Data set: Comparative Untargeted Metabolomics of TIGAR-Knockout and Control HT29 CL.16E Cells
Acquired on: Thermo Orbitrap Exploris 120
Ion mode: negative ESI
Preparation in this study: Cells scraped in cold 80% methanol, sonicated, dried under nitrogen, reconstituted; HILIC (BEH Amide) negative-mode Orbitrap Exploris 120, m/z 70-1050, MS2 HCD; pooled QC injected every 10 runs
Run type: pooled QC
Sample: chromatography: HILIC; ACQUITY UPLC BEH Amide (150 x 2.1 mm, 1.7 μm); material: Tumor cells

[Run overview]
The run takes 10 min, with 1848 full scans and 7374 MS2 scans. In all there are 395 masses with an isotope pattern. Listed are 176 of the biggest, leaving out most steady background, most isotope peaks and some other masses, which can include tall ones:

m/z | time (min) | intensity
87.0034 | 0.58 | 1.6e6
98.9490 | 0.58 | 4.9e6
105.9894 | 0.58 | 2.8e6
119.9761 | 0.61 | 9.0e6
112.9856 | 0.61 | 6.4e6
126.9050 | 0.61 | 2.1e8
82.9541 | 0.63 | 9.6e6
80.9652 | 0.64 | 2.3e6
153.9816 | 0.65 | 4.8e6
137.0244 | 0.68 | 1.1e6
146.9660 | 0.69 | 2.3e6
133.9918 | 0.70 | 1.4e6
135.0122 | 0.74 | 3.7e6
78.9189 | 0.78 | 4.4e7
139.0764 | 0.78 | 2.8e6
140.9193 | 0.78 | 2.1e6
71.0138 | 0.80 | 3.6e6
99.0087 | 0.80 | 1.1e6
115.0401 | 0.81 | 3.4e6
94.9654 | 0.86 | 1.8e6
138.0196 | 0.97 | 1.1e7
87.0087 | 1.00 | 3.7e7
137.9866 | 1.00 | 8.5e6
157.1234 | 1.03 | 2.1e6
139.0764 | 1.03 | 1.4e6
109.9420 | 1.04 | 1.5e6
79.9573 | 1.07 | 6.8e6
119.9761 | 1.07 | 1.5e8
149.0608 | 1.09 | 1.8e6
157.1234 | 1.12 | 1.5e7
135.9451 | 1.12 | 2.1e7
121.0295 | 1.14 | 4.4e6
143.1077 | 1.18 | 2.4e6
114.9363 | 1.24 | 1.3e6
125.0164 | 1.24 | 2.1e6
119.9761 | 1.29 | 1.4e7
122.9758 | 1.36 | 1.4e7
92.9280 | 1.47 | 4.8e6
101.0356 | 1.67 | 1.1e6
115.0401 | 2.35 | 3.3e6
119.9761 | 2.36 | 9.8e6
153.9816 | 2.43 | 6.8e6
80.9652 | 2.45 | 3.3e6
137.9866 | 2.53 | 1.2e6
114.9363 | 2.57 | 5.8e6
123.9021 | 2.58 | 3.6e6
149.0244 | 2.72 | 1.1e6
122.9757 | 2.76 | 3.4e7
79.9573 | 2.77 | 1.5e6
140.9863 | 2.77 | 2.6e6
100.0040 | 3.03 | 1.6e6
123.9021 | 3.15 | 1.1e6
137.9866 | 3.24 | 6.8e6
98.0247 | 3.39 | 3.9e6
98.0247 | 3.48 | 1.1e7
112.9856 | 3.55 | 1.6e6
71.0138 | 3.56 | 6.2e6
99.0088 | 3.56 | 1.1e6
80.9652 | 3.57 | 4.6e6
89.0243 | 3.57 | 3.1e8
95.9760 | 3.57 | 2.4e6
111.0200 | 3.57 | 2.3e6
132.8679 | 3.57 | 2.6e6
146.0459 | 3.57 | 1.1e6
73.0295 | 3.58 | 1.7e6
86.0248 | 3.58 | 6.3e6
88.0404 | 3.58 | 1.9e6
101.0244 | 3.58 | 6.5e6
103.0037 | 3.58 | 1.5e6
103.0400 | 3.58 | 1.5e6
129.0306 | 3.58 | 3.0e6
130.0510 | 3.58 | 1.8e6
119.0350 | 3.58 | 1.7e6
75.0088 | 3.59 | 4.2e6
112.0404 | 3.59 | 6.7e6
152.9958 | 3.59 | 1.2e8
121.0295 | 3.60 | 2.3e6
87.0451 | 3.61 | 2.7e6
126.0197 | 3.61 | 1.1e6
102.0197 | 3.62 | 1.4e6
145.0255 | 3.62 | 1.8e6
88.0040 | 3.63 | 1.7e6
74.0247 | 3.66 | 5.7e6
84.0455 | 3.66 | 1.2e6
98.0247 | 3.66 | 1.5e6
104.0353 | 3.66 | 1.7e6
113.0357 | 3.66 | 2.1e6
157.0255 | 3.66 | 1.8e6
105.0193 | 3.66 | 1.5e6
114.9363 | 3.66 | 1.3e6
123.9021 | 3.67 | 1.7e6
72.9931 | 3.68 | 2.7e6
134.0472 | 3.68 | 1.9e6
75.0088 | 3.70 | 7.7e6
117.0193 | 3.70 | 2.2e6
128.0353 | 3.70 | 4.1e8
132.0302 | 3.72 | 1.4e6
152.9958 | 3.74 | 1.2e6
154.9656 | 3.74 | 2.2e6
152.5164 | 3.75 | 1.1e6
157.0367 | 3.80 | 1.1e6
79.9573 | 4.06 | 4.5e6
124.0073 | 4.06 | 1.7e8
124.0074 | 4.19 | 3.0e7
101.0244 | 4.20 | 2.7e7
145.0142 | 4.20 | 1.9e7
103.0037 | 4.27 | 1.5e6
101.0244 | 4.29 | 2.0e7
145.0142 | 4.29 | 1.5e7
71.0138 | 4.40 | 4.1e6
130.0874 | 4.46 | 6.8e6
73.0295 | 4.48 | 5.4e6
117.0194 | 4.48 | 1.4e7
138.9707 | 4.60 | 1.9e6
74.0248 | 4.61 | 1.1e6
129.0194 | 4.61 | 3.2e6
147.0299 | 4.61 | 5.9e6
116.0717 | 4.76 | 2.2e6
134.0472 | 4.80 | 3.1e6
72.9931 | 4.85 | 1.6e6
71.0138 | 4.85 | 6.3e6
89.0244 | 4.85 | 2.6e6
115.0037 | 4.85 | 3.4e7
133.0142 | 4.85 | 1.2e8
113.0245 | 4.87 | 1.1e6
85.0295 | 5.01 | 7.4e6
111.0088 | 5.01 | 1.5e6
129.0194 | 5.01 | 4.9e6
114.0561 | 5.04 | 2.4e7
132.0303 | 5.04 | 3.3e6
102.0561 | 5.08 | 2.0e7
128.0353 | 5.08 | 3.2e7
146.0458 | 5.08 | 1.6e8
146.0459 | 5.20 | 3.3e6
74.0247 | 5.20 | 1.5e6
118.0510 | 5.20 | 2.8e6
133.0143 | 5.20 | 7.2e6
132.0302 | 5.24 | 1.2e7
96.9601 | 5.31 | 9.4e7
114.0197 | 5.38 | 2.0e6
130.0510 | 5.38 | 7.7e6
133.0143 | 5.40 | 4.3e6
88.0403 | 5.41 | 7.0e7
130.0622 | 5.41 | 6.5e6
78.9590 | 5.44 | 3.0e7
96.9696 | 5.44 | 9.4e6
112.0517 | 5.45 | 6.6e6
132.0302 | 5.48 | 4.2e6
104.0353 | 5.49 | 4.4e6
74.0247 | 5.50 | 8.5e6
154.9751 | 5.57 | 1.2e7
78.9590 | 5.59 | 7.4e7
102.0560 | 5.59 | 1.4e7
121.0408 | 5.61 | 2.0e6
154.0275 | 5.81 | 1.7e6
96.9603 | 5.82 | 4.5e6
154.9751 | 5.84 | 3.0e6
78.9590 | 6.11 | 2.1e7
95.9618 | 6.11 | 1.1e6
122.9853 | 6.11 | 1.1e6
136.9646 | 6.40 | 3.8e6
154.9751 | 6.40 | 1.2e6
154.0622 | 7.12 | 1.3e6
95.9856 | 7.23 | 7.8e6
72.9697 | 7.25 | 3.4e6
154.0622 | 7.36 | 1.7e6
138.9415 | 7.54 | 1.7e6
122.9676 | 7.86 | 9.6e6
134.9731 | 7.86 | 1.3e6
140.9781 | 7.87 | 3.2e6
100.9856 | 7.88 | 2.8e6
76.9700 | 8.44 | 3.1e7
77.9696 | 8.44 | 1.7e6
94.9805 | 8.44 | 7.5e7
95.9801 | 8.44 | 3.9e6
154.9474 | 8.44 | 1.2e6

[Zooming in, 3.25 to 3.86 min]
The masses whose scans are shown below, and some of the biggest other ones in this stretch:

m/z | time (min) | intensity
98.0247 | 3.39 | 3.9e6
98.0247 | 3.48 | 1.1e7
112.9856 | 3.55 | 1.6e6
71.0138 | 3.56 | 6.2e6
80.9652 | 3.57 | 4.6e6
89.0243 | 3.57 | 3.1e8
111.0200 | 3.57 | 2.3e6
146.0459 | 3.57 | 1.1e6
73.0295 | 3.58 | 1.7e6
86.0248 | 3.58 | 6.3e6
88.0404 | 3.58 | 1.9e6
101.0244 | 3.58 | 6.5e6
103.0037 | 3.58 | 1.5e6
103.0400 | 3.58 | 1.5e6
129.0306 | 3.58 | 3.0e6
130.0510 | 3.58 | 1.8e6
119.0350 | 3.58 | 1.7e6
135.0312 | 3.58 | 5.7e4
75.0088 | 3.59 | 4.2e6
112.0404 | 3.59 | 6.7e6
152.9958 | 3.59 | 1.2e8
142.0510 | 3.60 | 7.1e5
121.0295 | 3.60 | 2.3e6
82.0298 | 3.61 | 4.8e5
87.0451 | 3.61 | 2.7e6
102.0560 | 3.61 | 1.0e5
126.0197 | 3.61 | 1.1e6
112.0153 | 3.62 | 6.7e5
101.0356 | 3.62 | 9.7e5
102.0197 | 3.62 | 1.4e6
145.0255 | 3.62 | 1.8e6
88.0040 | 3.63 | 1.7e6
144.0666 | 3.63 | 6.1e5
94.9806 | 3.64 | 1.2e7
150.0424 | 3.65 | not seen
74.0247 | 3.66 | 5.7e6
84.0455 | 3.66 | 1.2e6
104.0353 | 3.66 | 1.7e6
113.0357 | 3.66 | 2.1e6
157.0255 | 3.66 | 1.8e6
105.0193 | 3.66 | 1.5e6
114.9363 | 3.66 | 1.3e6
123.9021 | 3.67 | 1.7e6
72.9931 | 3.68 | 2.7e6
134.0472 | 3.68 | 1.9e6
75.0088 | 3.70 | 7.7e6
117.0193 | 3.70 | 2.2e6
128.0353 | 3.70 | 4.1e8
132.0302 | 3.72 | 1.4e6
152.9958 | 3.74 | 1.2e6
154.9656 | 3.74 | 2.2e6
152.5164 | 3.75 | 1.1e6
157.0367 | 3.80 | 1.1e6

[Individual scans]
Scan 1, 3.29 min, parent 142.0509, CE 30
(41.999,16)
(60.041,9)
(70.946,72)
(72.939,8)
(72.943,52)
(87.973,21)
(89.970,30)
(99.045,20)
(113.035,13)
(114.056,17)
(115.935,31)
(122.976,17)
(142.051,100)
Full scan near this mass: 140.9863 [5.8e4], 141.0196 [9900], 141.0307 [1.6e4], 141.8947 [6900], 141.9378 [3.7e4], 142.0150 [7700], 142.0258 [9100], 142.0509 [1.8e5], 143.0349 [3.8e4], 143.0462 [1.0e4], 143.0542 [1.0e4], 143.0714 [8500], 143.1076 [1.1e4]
Mass differences fit CO to 114.056, HNCO to 99.045. Fragments with one fitting formula: 114.056 C5H8NO2-, 113.035 C4H5N2O2-, 99.045 C5H7O2-. No confident formula. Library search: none.

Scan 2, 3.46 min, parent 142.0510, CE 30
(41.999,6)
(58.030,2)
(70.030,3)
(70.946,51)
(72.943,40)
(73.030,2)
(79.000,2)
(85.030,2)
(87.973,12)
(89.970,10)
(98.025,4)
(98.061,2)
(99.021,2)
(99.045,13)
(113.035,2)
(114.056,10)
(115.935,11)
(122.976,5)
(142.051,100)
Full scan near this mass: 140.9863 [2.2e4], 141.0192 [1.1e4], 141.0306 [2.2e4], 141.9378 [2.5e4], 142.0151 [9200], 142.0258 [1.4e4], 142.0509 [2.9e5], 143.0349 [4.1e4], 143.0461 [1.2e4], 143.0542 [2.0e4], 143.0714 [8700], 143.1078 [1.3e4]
Tentative composition C6H8NO3-. This scan alone may not settle the call.

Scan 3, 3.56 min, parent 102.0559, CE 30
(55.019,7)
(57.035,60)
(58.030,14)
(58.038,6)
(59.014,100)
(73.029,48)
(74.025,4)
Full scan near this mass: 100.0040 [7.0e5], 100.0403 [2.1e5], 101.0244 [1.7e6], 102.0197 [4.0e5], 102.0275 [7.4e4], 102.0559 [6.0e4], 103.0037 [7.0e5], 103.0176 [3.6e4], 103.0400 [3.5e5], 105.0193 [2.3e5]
Likely formula C4H9NO2 ([M-H]-, ion C4H8NO2-).
Peak assignments:
- m/z 73.029 C3H5O2-
- m/z 59.014 C2H3O2-
- m/z 58.030 C2H4NO-
- m/z 57.035 C3H5O-
- m/z 55.019 C3H3O-
Chance of each structure for C4H9NO2 [M-H]-:
- 0.45 gamma-Aminobutyric acid, NCCCC(=O)O
- 0.55 something else

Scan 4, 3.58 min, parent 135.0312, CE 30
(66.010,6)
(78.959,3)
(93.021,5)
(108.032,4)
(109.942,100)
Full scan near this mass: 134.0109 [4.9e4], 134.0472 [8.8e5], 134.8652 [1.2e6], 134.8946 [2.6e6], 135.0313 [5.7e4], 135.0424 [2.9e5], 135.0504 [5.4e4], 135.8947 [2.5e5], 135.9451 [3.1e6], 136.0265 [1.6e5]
Tentative composition C5H3N4O-. The spectrum may be mixed.

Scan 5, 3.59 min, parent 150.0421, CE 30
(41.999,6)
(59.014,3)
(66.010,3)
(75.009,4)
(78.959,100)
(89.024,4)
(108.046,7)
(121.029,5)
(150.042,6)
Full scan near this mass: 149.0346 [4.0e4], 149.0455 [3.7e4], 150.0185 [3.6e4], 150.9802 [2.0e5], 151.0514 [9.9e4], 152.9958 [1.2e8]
Tentative composition C5H4N5O-. The call may need more than this one scan. Much of the strong signal is not assigned to this ion.

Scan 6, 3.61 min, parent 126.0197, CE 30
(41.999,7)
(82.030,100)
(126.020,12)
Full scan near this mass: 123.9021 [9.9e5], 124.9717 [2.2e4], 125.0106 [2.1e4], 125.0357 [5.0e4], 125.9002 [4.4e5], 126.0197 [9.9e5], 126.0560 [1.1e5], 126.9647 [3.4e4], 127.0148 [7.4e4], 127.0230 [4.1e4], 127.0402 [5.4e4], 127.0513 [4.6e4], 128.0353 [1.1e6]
The ion is C5H4NO3-.
Peak assignments:
- m/z 126.020 C5H4NO3- (precursor)
- m/z 82.030 C4H4NO-
- m/z 41.999 CNO-

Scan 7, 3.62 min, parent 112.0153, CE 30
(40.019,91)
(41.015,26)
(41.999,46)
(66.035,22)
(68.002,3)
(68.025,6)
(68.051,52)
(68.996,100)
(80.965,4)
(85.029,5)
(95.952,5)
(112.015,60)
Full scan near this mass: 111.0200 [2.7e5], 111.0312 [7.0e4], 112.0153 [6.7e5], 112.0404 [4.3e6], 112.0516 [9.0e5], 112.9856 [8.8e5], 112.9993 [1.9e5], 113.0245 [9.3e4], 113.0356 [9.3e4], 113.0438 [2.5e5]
Likely formula C3H3N3O2 ([M-H]-, ion C3H2N3O2-). The spectrum may be mixed.

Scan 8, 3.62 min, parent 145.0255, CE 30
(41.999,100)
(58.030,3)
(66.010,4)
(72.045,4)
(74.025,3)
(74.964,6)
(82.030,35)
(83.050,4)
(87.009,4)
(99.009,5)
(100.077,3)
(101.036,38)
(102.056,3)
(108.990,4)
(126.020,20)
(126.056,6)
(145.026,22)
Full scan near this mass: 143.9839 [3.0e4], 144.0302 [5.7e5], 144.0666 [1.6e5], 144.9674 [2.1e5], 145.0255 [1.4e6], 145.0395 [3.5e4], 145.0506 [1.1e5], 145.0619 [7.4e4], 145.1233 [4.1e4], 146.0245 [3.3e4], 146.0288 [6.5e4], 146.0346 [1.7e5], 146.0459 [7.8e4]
Likely formula C4H6N2O4 ([M-H]-, ion C4H5N2O4-).
Peak assignments:
- m/z 145.026 C4H5N2O4- (precursor)
- m/z 101.036 C3H5N2O2-
- m/z 41.999 CNO-

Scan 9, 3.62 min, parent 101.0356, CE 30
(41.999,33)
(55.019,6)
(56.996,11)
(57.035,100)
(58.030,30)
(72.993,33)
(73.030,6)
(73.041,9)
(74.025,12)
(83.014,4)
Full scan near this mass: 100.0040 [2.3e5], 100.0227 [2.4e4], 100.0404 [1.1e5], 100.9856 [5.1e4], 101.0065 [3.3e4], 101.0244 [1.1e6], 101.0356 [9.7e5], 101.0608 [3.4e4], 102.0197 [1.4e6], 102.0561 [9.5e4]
Appears at about the same time as scan 8, whose fragments include this mass, so it may be a piece broken off in the ion source. Going by this scan only: The ion is C3H5N2O2-. The spectrum may be mixed.

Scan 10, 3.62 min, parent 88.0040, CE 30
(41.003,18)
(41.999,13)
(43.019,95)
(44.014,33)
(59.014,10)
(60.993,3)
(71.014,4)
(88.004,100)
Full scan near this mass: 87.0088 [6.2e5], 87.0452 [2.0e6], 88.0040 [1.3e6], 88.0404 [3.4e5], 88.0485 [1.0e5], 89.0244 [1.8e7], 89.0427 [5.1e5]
The ion is C2H2NO3-.

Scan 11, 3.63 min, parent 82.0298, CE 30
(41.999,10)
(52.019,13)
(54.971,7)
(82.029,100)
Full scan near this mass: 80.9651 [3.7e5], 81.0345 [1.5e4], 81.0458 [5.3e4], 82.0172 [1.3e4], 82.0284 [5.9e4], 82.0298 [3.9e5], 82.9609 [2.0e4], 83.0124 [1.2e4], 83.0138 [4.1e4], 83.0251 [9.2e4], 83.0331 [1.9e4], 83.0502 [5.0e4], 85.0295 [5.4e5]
Likely formula C4H5NO ([M-H]-, ion C4H4NO-).
Peak assignments:
- m/z 82.029 C4H4NO- (precursor)
- m/z 52.019 C3H2N-
- m/z 41.999 CNO-

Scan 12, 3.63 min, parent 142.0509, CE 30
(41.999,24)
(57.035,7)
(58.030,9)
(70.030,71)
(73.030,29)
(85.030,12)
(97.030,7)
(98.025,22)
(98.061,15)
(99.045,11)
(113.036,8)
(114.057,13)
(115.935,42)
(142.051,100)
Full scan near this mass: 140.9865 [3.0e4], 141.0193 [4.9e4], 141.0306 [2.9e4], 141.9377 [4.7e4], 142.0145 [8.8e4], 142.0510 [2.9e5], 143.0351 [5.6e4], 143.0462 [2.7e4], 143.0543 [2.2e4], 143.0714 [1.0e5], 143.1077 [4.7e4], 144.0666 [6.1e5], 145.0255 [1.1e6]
Likely formula C6H9NO3 ([M-H]-, ion C6H8NO3-).
Peak assignments:
- m/z 142.051 C6H8NO3- (precursor)
- m/z 114.057 C5H8NO2-
- m/z 99.045 C5H7O2-
- m/z 98.061 C5H8NO-
- m/z 98.025 C4H4NO2-
- m/z 97.030 C5H5O2-
- m/z 85.030 C4H5O2-
- m/z 73.030 C3H5O2-
- m/z 70.030 C3H4NO-
- m/z 58.030 C2H4NO-
- m/z 57.035 C3H5O-
- m/z 41.999 CNO-

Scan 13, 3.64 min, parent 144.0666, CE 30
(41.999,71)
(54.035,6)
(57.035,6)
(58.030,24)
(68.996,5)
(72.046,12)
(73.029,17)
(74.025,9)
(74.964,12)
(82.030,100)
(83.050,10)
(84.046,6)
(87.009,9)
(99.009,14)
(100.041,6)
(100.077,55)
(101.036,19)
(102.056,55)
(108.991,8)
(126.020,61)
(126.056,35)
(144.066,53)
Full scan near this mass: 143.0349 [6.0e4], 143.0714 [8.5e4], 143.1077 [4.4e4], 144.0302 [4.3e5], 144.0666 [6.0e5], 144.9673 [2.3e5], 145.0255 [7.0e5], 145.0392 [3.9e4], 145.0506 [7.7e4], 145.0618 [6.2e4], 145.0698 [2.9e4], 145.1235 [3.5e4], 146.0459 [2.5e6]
Likely formula C6H11NO3 ([M-H]-, ion C6H10NO3-).
Peak assignments:
- m/z 144.066 C6H10NO3- (precursor)
- m/z 126.056 C6H8NO2-
- m/z 102.056 C4H8NO2-
- m/z 100.077 C5H10NO-
- m/z 100.041 C4H6NO2-
- m/z 99.009 C4H3O3-
- m/z 87.009 C3H3O3-
- m/z 84.046 C4H6NO-
- m/z 83.050 C5H7O-
- m/z 82.030 C4H4NO-
- m/z 74.025 C2H4NO2-
- m/z 73.029 C3H5O2-
- m/z 72.046 C3H6NO-
- m/z 58.030 C2H4NO-
- m/z 57.035 C3H5O-
- m/z 54.035 C3H4N-
- m/z 41.999 CNO-
Chance of each structure for C6H11NO3 [M-H]-:
- 0.45 4-acetamidobutanoate, CC(=O)NCCCC(=O)O
- 0.55 something else

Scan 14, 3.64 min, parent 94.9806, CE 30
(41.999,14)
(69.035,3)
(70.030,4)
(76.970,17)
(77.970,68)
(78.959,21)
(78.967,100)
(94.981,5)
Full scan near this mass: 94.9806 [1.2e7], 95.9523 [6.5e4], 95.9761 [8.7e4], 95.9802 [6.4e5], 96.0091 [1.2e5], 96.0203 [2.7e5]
Tentative composition CH3O3S-. Possibly formed in the source. Much of the strong signal is not assigned to this ion.

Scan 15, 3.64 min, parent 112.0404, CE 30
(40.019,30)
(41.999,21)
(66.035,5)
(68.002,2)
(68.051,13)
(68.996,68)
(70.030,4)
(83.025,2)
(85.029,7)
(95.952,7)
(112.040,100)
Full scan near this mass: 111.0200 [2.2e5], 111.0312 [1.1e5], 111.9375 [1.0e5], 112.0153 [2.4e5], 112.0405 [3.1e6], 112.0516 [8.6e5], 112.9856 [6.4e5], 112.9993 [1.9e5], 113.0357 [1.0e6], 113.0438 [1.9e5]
The ion is C5H6NO2-.
Peak assignments:
- m/z 112.040 C5H6NO2- (precursor)
- m/z 85.029 C4H5O2-
- m/z 70.030 C3H4NO-
- m/z 68.051 C4H6N-
- m/z 66.035 C4H4N-
- m/z 41.999 CNO-
- m/z 40.019 C2H2N-

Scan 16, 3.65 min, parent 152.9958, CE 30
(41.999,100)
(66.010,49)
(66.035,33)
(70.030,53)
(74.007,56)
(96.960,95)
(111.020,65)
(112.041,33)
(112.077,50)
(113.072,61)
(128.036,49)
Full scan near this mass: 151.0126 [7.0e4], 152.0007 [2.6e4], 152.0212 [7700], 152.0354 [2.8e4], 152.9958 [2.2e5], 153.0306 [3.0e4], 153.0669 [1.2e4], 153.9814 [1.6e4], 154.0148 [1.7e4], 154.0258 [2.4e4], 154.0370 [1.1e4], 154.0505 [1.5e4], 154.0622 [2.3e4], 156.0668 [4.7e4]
Tentative composition C3H6O5P-. This ion alone may not settle the call. Much of the strong signal is not assigned to this ion.

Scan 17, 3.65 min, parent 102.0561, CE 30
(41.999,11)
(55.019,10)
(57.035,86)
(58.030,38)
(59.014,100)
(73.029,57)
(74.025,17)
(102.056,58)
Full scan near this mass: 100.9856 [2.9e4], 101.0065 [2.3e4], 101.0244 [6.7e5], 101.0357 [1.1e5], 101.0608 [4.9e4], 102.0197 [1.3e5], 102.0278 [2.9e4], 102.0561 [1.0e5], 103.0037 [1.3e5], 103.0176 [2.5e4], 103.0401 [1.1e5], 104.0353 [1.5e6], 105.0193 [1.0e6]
Likely formula C4H9NO2 ([M-H]-, ion C4H8NO2-).
Peak assignments:
- m/z 102.056 C4H8NO2- (precursor)
- m/z 74.025 C2H4NO2-
- m/z 73.029 C3H5O2-
- m/z 59.014 C2H3O2-
- m/z 58.030 C2H4NO-
- m/z 57.035 C3H5O-
- m/z 55.019 C3H3O-
- m/z 41.999 CNO-

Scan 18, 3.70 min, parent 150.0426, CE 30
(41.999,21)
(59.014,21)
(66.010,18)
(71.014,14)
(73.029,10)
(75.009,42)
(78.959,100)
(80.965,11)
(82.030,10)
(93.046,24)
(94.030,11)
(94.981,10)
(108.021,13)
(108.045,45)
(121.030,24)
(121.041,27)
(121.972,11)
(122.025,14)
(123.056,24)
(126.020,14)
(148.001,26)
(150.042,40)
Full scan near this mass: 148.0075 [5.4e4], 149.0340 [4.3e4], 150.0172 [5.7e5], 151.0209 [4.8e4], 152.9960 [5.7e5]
Fragments with one fitting formula: 108.045 C6H6NO-, 94.030 C5H4NO-, 93.046 C5H5N2-, 82.030 C4H4NO-, 75.009 C2H3O3-, 73.029 C3H5O2-, 71.014 C3H3O2-, 59.014 C2H3O2-. No confident formula. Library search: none.

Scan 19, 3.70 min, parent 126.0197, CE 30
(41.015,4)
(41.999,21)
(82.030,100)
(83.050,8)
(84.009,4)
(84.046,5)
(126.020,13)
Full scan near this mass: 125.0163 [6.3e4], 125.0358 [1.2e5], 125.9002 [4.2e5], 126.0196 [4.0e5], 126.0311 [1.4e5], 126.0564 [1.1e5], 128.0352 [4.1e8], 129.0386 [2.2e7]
Likely formula C5H5NO3 ([M-H]-, ion C5H4NO3-).
Peak assignments:
- m/z 126.020 C5H4NO3- (precursor)
- m/z 84.009 C3H2NO2-
- m/z 82.030 C4H4NO-
- m/z 41.999 CNO-
Chance of each structure for C5H5NO3 [M-H]-:
- 0.13 5-oxo-1,2-dihydropyrrole-3-carboxylic acid, O=C1C=C(C(=O)O)CN1
- 0.05 1H-Pyrrole-2-carboxylic acid, 4,5-dihydro-5-oxo-, O=C1CC=C(C(=O)O)N1
- 0.04 4-isocyanatobut-2-enoic acid, O=C=NCC=CC(=O)O
- 0.78 something else

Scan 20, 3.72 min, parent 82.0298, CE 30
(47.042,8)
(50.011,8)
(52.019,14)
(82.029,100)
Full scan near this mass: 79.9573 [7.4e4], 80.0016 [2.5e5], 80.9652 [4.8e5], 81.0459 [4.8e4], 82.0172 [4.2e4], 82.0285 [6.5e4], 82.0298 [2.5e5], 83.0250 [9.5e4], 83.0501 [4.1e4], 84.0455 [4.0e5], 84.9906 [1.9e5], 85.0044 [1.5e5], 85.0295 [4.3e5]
Likely formula C4H5NO ([M-H]-, ion C4H4NO-).

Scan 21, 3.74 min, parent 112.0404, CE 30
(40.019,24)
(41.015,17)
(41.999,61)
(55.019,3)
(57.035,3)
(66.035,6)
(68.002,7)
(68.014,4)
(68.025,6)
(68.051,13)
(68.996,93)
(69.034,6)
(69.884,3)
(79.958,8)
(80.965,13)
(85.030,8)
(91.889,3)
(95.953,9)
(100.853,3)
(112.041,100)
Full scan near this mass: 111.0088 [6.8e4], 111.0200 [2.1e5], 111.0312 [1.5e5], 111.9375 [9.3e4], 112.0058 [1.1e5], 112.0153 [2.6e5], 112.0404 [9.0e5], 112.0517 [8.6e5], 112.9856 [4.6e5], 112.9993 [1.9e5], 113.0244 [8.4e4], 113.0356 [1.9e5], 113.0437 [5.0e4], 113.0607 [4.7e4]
The ion is C5H6NO2-. The spectrum may be mixed.

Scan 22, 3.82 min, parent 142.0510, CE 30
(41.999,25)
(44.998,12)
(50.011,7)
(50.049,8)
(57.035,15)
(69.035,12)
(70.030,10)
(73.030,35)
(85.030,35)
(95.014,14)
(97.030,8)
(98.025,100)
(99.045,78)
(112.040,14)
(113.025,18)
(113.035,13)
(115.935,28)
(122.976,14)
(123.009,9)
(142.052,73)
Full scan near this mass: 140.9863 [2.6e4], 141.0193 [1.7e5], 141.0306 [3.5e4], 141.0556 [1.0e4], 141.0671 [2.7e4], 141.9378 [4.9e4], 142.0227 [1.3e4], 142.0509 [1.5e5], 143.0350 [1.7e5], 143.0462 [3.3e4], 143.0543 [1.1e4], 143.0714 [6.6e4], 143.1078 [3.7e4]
Likely formula C6H9NO3 ([M-H]-, ion C6H8NO3-).
Peak assignments:
- m/z 142.052 C6H8NO3- (precursor)
- m/z 113.025 C5H5O3-
- m/z 112.040 C5H6NO2-
- m/z 99.045 C5H7O2-
- m/z 98.025 C4H4NO2-
- m/z 97.030 C5H5O2-
- m/z 95.014 C5H3O2-
- m/z 85.030 C4H5O2-
- m/z 73.030 C3H5O2-
- m/z 70.030 C3H4NO-
- m/z 69.035 C4H5O-
- m/z 57.035 C3H5O-
- m/z 44.998 CHO2-
- m/z 41.999 CNO-
Chance of each structure for C6H9NO3 [M-H]-:
- 0.19 (2RS,3SR,4SR.5RS)-2,3 : 4,5-Diepoxyhexanamide, CC1OC1C1OC1C(=N)O
- 0.81 something else

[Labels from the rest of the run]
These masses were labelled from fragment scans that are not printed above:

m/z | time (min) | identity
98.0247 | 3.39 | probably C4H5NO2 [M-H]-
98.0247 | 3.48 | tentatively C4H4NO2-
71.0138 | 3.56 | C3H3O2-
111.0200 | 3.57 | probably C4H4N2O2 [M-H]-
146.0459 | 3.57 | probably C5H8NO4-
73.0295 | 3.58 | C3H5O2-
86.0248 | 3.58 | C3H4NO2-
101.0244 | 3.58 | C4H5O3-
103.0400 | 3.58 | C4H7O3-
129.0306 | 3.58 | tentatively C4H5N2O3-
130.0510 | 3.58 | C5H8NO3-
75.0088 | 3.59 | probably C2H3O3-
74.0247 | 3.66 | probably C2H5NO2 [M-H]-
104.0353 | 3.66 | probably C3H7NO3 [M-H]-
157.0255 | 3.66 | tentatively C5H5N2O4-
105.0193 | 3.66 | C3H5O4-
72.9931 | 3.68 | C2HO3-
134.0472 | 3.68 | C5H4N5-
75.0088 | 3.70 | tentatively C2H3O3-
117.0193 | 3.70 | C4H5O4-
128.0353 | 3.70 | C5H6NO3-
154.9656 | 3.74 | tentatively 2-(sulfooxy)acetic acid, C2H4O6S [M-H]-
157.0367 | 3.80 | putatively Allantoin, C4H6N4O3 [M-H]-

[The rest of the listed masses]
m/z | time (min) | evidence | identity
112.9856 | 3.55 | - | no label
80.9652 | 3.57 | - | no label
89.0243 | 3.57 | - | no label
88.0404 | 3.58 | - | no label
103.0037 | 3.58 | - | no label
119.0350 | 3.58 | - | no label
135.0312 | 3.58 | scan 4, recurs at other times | tentatively C5H3N4O- (the spectrum may be mixed) (perhaps background, or a peak's tail)
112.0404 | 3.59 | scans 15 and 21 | C5H6NO2-
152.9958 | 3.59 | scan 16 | tentatively C3H6O5P- (the spectrum may be mixed)
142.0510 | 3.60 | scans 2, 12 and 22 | probably C6H9NO3 [M-H]-
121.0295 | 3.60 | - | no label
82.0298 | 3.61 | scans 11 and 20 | probably C4H5NO [M-H]-
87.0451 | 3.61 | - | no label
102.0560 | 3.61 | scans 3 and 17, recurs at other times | probably C4H9NO2 [M-H]- (perhaps background, or a peak's tail)
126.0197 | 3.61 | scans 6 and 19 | probably C5H5NO3 [M-H]-
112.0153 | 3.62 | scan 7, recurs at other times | probably C3H3N3O2 [M-H]- (the spectrum may be mixed) (perhaps background, or a peak's tail)
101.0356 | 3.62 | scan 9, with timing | C3H5N2O2-, probably an in-source fragment of the molecule that gives 145.0255 (C4H6N2O4)
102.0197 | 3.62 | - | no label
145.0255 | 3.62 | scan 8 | probably C4H6N2O4 [M-H]-
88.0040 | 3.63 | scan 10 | probably C2H2NO3-
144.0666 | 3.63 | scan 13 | probably C6H11NO3 [M-H]-
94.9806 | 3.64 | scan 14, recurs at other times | tentatively CH3O3S- (the spectrum may be mixed) (perhaps background, or a peak's tail)
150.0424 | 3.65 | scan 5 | tentatively C5H4N5O- (the spectrum may be mixed) (not in the survey scan, so doubtful)
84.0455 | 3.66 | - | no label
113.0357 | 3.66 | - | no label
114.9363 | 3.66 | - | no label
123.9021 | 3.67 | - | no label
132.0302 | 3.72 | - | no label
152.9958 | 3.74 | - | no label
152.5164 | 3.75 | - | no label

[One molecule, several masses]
- At 3.62 min, 2 masses probably come from one molecule, C4H6N2O4: 145.0255 [M-H]- and 101.0356 fragment.